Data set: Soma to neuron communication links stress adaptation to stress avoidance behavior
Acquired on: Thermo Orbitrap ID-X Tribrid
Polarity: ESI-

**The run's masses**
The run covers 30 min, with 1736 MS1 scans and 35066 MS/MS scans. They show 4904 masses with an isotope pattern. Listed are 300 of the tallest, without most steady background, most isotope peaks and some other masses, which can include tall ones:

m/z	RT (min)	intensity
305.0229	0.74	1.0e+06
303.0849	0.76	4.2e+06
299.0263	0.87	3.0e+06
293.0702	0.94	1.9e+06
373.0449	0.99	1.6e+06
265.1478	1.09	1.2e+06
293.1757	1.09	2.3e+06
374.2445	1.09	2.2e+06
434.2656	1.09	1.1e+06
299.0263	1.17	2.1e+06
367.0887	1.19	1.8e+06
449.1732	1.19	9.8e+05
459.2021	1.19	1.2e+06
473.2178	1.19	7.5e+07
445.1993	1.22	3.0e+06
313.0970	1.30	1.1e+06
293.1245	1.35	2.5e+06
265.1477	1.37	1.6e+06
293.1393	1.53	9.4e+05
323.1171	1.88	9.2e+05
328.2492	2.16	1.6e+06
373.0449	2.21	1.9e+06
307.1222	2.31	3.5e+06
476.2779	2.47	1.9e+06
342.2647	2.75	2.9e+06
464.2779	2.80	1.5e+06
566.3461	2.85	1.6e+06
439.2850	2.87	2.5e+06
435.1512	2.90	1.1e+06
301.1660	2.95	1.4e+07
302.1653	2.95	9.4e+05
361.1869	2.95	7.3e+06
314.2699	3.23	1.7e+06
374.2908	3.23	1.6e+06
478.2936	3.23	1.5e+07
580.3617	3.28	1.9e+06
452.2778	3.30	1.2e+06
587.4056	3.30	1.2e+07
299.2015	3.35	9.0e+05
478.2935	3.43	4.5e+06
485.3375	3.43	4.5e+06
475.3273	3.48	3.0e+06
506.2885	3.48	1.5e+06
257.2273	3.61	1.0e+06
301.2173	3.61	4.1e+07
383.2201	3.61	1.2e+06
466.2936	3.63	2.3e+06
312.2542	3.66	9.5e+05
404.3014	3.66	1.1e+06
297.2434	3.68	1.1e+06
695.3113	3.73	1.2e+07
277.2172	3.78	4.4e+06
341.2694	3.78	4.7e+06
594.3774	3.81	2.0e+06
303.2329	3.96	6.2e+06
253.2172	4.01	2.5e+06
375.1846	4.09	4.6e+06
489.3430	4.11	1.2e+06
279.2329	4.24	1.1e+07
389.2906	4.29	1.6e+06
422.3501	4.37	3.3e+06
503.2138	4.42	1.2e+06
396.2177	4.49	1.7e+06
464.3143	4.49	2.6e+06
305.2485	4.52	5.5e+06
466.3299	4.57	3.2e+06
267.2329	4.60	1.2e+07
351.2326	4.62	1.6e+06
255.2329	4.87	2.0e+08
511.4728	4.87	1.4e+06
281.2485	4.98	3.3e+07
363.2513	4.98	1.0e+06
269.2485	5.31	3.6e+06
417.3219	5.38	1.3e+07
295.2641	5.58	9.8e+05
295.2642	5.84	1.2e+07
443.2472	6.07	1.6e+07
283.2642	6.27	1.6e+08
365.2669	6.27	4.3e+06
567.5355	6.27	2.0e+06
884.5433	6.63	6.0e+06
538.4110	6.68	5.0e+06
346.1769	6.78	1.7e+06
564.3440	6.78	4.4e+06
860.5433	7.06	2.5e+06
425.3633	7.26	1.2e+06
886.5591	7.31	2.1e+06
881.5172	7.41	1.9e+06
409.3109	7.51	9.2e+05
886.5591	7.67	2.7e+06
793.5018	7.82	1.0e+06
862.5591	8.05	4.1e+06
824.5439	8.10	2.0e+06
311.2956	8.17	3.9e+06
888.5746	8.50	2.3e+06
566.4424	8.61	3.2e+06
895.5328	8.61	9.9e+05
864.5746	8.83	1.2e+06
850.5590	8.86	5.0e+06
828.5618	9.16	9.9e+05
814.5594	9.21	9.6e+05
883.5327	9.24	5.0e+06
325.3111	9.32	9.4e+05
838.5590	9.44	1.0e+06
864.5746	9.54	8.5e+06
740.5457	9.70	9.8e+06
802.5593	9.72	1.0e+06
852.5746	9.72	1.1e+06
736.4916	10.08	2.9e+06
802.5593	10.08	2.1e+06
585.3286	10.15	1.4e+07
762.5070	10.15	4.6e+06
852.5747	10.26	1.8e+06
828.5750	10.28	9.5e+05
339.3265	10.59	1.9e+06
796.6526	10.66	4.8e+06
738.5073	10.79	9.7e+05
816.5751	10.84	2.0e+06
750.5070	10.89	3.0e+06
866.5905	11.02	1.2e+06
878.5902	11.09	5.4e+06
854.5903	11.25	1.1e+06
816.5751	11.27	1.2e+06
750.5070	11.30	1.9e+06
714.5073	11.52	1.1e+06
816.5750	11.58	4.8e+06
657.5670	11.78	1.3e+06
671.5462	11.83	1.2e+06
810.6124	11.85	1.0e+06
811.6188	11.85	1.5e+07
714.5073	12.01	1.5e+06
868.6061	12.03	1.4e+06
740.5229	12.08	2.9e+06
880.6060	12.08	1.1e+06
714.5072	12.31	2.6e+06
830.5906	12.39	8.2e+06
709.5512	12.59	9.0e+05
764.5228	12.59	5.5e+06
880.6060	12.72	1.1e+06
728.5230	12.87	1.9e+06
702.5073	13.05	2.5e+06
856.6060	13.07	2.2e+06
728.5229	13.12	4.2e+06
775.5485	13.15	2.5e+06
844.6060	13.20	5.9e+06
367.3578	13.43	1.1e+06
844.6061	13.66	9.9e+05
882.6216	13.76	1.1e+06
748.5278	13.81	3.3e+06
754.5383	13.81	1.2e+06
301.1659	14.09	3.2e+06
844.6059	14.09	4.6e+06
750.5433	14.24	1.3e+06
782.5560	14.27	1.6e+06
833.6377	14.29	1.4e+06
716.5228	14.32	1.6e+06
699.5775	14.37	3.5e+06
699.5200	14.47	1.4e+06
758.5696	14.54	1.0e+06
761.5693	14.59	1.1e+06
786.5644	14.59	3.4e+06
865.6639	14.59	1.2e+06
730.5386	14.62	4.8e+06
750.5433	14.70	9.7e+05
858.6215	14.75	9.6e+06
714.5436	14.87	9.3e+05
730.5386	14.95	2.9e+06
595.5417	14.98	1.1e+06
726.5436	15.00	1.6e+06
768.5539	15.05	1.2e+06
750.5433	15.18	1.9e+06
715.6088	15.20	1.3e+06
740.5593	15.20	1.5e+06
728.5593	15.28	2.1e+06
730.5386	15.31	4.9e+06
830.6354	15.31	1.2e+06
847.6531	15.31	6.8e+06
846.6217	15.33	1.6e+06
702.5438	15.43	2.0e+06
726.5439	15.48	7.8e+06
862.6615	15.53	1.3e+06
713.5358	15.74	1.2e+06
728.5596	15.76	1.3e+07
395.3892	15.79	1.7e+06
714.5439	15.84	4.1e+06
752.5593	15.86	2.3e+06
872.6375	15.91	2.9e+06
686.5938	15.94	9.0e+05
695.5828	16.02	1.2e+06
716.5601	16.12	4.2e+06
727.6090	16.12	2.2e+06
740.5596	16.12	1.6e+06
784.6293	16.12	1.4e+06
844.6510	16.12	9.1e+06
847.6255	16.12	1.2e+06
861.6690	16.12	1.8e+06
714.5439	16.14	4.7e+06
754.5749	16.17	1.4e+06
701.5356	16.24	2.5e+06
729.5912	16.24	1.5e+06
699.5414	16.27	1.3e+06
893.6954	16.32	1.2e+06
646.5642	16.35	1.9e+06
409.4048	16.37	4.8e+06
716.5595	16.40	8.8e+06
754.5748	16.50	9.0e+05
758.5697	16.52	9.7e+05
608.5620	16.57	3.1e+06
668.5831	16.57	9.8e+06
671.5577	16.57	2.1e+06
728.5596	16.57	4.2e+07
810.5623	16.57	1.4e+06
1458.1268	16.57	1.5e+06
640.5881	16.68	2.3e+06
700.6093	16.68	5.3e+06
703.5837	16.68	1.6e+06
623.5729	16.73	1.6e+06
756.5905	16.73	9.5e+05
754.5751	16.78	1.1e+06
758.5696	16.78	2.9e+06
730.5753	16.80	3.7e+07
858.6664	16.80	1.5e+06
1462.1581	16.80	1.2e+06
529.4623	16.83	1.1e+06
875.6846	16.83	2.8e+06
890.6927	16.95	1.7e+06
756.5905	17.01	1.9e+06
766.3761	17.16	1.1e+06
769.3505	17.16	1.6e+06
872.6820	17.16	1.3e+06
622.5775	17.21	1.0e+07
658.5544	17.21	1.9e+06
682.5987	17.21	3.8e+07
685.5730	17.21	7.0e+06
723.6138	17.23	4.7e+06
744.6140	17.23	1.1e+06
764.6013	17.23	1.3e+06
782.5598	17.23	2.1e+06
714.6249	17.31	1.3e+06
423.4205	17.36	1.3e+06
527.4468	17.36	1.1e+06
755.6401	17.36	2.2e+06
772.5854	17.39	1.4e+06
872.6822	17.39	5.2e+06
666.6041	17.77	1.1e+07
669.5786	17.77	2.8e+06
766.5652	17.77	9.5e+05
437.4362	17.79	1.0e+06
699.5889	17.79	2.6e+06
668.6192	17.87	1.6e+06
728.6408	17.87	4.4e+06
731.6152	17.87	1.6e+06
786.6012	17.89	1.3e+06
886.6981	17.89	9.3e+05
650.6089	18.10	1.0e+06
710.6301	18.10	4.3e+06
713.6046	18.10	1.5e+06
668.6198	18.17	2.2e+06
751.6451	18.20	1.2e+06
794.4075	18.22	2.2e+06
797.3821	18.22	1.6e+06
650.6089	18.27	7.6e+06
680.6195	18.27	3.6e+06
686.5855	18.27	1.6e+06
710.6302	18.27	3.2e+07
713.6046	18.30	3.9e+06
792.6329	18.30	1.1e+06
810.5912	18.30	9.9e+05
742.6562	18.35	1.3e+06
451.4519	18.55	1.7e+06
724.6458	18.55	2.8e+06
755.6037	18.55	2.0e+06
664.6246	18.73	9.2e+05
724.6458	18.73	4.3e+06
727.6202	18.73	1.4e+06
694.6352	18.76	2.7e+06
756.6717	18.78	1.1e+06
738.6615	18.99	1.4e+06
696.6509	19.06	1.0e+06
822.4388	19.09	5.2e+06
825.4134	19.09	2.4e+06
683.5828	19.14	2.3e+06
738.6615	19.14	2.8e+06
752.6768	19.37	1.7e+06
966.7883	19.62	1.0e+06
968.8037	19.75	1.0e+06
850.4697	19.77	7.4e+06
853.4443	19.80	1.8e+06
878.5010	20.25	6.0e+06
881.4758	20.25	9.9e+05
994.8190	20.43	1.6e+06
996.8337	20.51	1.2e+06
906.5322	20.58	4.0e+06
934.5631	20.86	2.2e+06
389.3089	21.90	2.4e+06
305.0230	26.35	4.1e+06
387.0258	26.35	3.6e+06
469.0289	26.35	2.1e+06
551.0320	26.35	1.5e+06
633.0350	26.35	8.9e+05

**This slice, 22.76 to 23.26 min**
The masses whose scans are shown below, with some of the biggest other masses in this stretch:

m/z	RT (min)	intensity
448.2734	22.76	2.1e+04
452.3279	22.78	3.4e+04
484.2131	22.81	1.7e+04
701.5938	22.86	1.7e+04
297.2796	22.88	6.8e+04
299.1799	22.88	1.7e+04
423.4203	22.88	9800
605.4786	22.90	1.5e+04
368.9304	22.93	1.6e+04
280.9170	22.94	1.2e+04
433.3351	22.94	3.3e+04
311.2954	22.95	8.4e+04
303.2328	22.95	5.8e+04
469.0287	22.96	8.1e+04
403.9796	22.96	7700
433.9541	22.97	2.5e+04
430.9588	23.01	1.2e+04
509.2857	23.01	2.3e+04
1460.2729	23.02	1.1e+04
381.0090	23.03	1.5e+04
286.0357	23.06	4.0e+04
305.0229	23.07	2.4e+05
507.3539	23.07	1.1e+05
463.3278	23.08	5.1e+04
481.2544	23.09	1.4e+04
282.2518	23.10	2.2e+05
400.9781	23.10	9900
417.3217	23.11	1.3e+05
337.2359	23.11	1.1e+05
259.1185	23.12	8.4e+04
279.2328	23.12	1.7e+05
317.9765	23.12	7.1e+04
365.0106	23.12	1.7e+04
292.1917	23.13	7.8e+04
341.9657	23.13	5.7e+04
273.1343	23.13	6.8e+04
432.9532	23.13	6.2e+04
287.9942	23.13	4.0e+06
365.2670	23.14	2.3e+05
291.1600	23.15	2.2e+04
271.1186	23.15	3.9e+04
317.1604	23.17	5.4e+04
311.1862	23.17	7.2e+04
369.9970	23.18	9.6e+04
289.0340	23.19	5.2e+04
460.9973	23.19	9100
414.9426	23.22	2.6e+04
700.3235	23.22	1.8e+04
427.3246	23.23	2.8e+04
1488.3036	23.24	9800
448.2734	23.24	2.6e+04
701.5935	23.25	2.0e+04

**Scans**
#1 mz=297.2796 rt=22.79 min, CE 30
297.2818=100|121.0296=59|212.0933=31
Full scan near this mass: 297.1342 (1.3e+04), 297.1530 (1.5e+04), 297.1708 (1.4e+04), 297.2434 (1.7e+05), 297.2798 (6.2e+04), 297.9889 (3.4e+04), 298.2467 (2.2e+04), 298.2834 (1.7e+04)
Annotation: Best ion formula, uncertain: C19H37O2-. The spectrum may be mixed.

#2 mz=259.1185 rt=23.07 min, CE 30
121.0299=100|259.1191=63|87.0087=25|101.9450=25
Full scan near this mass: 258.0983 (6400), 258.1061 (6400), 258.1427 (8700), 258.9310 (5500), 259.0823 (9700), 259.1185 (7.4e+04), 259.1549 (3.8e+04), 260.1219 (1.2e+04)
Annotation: Best ion formula, uncertain: C12H19O6-. Confidence 0.64.
Annotated peaks: 259.1191 precursor; 121.0299 C7H5O2-; 87.0087 C3H3O3-

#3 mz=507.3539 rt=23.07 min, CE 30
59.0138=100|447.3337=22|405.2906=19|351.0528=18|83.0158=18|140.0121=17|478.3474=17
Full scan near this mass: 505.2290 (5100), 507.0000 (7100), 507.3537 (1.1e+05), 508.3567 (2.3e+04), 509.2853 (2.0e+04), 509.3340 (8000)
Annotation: Ranked ion formulas (unconfirmed): C26H51O9-, score 0.41. Precursor loses C2H4O2 to 447.3337.

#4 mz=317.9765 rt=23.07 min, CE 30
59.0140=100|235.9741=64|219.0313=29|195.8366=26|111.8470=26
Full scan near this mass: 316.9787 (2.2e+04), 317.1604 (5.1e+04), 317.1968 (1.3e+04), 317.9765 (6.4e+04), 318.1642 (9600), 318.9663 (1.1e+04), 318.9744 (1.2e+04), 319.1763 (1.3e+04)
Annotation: Likely salt cluster ion: C6H11NO8PNaK-. A better scan would help confirm this. Confidence 0.93.

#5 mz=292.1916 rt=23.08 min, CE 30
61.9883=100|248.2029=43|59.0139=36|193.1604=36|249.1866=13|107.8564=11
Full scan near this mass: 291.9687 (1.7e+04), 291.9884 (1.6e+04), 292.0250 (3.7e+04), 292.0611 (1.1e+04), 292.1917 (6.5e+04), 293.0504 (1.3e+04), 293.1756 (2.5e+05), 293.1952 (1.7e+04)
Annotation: Best ion formula, uncertain: C17H26NO3-. This ion alone may not settle the call. Confidence 0.77. The spectrum may be mixed.
Annotated peaks: 249.1866 C16H25O2- (HNCO lost); 248.2029 C16H26NO- (CO2 lost); 193.1604 C13H21O- (C4H5NO2 lost); 59.0139 C2H3O2-

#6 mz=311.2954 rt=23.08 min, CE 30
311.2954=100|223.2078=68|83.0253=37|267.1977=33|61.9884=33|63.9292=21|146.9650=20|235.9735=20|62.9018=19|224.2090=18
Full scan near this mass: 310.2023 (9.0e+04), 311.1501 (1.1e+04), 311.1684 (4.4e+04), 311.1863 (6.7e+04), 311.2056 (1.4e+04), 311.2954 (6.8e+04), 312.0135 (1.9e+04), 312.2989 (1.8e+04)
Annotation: Best ion formula, uncertain: C20H39O2-. The spectrum may be mixed.

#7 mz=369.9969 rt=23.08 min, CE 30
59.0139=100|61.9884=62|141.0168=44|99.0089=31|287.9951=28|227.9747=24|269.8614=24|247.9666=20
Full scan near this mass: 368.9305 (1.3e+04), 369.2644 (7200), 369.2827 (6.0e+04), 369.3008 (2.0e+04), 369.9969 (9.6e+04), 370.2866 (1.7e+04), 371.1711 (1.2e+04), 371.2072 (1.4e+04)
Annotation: Likely magnesium adduct ion: MgC16H9NO6Cl-. Confidence 0.51. The spectrum may be mixed.

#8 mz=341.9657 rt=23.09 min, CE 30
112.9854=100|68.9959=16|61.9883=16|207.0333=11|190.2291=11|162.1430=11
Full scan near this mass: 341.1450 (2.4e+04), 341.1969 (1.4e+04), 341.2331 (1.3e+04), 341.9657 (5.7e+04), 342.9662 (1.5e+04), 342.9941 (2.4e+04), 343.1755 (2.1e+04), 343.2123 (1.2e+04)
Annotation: Likely inorganic or metal-containing ion. A better scan would help confirm this. Confidence 0.78.

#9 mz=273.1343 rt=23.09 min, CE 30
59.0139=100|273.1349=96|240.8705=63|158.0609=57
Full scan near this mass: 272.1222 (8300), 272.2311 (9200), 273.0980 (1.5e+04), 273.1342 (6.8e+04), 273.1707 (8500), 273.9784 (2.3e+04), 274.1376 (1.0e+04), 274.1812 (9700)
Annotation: Best ion formula, uncertain: C13H21O6-.

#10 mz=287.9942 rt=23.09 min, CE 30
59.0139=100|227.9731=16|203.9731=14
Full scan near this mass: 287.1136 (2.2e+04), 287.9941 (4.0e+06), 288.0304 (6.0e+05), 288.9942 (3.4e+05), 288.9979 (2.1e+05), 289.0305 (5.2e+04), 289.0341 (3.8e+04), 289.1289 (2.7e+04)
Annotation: Ranked ion formulas (unconfirmed): C8H8N3O5P2-, score 0.60; C6H11NO8PS-, score 0.22. If right, neutral C8H9N3O5P2, [M-H]-. If C8H8N3O5P2-: fragments: 227.9731 C6H4N3O3P2-, 203.9731 C4H4N3O3P2-, 59.0139 C2H3O2-. Precursor loses C2H4O2 to 227.9731.

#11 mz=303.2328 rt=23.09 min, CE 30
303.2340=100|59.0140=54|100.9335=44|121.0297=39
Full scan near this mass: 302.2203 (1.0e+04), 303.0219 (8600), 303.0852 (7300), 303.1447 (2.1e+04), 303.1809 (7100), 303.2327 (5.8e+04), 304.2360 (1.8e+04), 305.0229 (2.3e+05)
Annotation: Best ion formula, uncertain: C20H31O2-. Confidence 0.77. The spectrum may be mixed.
Annotated peaks: 303.2340 precursor; 121.0297 C7H5O2-; 59.0140 C2H3O2-

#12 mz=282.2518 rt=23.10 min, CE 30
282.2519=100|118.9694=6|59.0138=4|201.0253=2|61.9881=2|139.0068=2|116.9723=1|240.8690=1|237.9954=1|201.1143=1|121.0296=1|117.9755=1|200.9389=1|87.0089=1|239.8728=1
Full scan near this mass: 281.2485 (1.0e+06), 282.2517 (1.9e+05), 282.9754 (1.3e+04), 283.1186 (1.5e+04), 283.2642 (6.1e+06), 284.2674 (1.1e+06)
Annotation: Best ion formula, uncertain: C18H33O2-. What was isolated is the M+1 isotope of that ion.

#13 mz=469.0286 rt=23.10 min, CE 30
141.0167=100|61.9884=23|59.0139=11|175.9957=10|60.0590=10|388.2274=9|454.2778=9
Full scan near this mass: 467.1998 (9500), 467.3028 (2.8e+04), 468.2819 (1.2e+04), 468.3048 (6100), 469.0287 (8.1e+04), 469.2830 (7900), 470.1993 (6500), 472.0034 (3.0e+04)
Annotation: Likely salt cluster ion: C12H18O12Na5-. A better scan would help confirm this. Confidence 0.90.

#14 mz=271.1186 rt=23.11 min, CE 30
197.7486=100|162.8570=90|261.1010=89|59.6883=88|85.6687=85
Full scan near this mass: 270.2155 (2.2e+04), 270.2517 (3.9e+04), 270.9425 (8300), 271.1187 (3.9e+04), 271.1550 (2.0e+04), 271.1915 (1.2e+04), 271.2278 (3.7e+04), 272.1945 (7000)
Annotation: Best ion formula, uncertain: C13H19O6-. A better scan would help confirm this. Some main peaks are unassigned, so the spectrum may be mixed. The spectrum may be mixed.

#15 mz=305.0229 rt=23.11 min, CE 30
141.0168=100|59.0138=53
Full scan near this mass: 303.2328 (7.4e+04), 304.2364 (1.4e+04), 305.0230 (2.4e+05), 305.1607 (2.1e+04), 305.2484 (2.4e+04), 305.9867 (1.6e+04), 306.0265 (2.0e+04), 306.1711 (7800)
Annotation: Likely salt cluster ion: C8H12O8Na3-. Confidence 0.97.

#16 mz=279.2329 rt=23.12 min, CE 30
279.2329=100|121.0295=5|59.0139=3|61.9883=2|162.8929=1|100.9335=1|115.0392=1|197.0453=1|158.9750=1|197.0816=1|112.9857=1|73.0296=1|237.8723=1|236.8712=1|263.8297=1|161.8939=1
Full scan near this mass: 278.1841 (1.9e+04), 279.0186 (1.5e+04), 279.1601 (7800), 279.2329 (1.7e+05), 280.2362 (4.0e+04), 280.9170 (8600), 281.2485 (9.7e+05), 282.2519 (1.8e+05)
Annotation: The ion is C18H31O2-.

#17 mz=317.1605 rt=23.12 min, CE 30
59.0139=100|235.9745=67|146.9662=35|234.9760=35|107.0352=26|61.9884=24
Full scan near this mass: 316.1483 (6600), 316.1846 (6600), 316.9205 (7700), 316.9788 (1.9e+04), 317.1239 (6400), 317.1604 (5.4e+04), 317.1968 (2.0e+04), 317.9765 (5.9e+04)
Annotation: Best ion formula, uncertain: C15H25O7-. A better scan would help confirm this. Some main peaks are unassigned, so the spectrum may be mixed.

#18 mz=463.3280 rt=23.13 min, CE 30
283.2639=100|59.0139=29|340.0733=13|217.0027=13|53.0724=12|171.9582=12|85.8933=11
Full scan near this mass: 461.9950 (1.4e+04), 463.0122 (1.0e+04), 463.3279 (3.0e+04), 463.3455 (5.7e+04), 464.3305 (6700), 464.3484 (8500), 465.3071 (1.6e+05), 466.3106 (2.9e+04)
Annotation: Best ion formula, uncertain: C24H47O8-. This ion alone may not settle the call. Confidence 0.79. The spectrum may be mixed.
Annotated peaks: 283.2639 C18H35O2-; 59.0139 C2H3O2-

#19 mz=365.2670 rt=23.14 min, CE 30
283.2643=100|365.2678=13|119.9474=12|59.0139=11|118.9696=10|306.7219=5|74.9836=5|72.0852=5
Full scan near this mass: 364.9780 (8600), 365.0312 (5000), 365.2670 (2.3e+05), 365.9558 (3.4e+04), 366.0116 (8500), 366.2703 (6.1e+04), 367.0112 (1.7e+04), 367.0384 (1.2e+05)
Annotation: Best ion formula, uncertain: C20H38NaO4-. This ion alone may not settle the call. Confidence 0.70.
Annotated peaks: 365.2678 precursor; 283.2643 C18H35O2- (C2H3NaO2 lost); 59.0139 C2H3O2-

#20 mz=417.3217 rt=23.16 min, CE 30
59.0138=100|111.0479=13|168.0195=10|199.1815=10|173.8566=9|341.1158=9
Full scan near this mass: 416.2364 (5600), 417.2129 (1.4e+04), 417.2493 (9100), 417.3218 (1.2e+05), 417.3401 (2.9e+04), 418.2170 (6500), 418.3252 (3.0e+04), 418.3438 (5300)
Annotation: Best ion formula, uncertain: C23H45O6-. Confidence 0.77.
Annotated peaks: 59.0138 C2H3O2-

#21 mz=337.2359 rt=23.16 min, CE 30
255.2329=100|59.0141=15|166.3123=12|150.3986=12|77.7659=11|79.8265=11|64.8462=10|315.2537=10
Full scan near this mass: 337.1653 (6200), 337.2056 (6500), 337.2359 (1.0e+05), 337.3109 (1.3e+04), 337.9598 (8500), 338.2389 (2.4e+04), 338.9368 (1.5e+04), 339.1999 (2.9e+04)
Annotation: Best ion formula, uncertain: C18H34NaO4-. This ion alone may not settle the call. Confidence 0.80.
Annotated peaks: 255.2329 C16H31O2- (C2H3NaO2 lost); 59.0141 C2H3O2-

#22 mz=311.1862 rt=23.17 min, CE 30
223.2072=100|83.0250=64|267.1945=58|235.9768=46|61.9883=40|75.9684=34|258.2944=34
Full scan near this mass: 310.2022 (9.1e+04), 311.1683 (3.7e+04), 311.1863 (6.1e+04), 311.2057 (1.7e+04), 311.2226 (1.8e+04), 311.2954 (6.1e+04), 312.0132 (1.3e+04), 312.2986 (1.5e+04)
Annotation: The ion is C17H27O5-. A better scan would help confirm this. The spectrum may be mixed.

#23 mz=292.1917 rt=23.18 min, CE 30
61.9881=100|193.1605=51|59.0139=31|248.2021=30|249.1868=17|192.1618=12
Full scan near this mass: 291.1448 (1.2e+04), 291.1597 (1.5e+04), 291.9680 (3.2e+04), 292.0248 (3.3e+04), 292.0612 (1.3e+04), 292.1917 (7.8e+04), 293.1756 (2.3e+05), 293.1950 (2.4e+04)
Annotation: Best ion formula, uncertain: C17H26NO3-. This ion alone may not settle the call. Confidence 0.64. The spectrum may be mixed.
Annotated peaks: 249.1868 C16H25O2- (HNCO lost); 248.2021 C16H26NO- (CO2 lost); 193.1605 C13H21O- (C4H5NO2 lost); 59.0139 C2H3O2-

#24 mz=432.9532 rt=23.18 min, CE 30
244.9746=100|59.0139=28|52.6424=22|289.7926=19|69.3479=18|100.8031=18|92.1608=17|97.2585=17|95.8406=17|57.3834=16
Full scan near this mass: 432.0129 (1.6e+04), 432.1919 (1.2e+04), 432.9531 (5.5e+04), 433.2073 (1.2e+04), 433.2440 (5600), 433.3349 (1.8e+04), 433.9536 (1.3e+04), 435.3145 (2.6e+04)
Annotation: Likely inorganic or metal-containing ion. A better scan would help confirm this. Confidence 0.78.

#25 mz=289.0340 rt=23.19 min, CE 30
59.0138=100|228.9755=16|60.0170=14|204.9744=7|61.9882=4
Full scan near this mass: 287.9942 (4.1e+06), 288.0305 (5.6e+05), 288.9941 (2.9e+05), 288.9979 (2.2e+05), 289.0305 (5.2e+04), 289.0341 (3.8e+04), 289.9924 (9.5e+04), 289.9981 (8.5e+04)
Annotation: Ranked ion formulas (unconfirmed): C8H10N4O6P-, score 0.16. The spectrum may be mixed.

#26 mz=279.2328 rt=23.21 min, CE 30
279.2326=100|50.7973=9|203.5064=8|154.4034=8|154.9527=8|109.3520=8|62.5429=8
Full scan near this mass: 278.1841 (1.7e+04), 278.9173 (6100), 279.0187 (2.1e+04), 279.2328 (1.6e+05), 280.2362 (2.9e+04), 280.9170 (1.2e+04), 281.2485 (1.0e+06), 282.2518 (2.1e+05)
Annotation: The ion is C18H31O2-. A better scan would help confirm this.

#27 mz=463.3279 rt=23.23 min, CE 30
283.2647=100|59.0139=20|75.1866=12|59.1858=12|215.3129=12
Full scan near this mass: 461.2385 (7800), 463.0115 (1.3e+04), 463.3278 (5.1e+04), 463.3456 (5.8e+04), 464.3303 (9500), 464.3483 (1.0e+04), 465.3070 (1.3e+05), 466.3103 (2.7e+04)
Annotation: The ion is C24H47O8-. This ion alone may not settle the call. Confidence 0.90. The spectrum may be mixed.
Annotated peaks: 283.2647 C18H35O2-; 59.0139 C2H3O2-

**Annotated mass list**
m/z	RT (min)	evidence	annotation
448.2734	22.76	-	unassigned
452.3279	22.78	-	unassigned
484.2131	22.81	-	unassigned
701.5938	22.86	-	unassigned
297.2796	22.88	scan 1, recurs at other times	tentatively C19H37O2- (the spectrum may be mixed) (perhaps background, or a peak's tail)
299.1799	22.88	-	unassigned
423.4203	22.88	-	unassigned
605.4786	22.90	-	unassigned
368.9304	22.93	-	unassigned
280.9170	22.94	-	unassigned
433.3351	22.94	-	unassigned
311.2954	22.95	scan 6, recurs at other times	tentatively C20H39O2- (the spectrum may be mixed) (perhaps background, or a peak's tail)
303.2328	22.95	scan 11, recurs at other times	tentatively C20H31O2- (the spectrum may be mixed) (perhaps background, or a peak's tail)
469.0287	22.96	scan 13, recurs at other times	probably a salt cluster ion (perhaps background, or a peak's tail)
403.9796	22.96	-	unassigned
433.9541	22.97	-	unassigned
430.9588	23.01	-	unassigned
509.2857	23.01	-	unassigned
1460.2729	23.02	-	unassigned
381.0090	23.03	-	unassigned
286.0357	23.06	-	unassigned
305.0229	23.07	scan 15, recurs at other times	probably a salt cluster ion (perhaps background, or a peak's tail)
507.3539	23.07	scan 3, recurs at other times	unassigned (perhaps background, or a peak's tail)
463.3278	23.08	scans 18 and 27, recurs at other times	tentatively C24H47O8- (the spectrum may be mixed) (perhaps background, or a peak's tail)
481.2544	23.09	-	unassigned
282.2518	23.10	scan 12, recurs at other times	perhaps an isotope peak of C18H33O2- (perhaps background, or a peak's tail)
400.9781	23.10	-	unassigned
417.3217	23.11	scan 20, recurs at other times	tentatively C23H45O6- (perhaps background, or a peak's tail)
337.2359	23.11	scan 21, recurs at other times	tentatively C18H34NaO4- (perhaps background, or a peak's tail)
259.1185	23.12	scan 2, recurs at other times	tentatively C12H19O6- (perhaps background, or a peak's tail)
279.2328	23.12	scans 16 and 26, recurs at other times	probably C18H31O2- (perhaps background, or a peak's tail)
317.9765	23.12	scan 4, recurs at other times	probably a salt cluster ion (perhaps background, or a peak's tail)
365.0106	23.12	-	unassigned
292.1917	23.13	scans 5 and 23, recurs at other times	tentatively C17H26NO3- (the spectrum may be mixed) (perhaps background, or a peak's tail)
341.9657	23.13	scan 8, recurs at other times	probably an inorganic or metal-containing ion (perhaps background, or a peak's tail)
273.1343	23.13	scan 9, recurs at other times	tentatively C13H21O6- (perhaps background, or a peak's tail)
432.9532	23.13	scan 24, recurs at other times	probably an inorganic or metal-containing ion (perhaps background, or a peak's tail)
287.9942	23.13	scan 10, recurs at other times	unassigned (perhaps background, or a peak's tail)
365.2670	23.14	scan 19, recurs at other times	tentatively C20H38NaO4- (perhaps background, or a peak's tail)
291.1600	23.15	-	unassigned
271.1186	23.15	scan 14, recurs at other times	tentatively C13H19O6- (the spectrum may be mixed) (perhaps background, or a peak's tail)
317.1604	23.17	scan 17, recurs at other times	tentatively C15H25O7- (the spectrum may be mixed) (perhaps background, or a peak's tail)
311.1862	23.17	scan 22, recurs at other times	probably C17H27O5- (the spectrum may be mixed) (perhaps background, or a peak's tail)
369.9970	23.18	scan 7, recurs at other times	probably a magnesium adduct ion (perhaps background, or a peak's tail)
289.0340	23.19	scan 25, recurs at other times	unassigned (perhaps background, or a peak's tail)
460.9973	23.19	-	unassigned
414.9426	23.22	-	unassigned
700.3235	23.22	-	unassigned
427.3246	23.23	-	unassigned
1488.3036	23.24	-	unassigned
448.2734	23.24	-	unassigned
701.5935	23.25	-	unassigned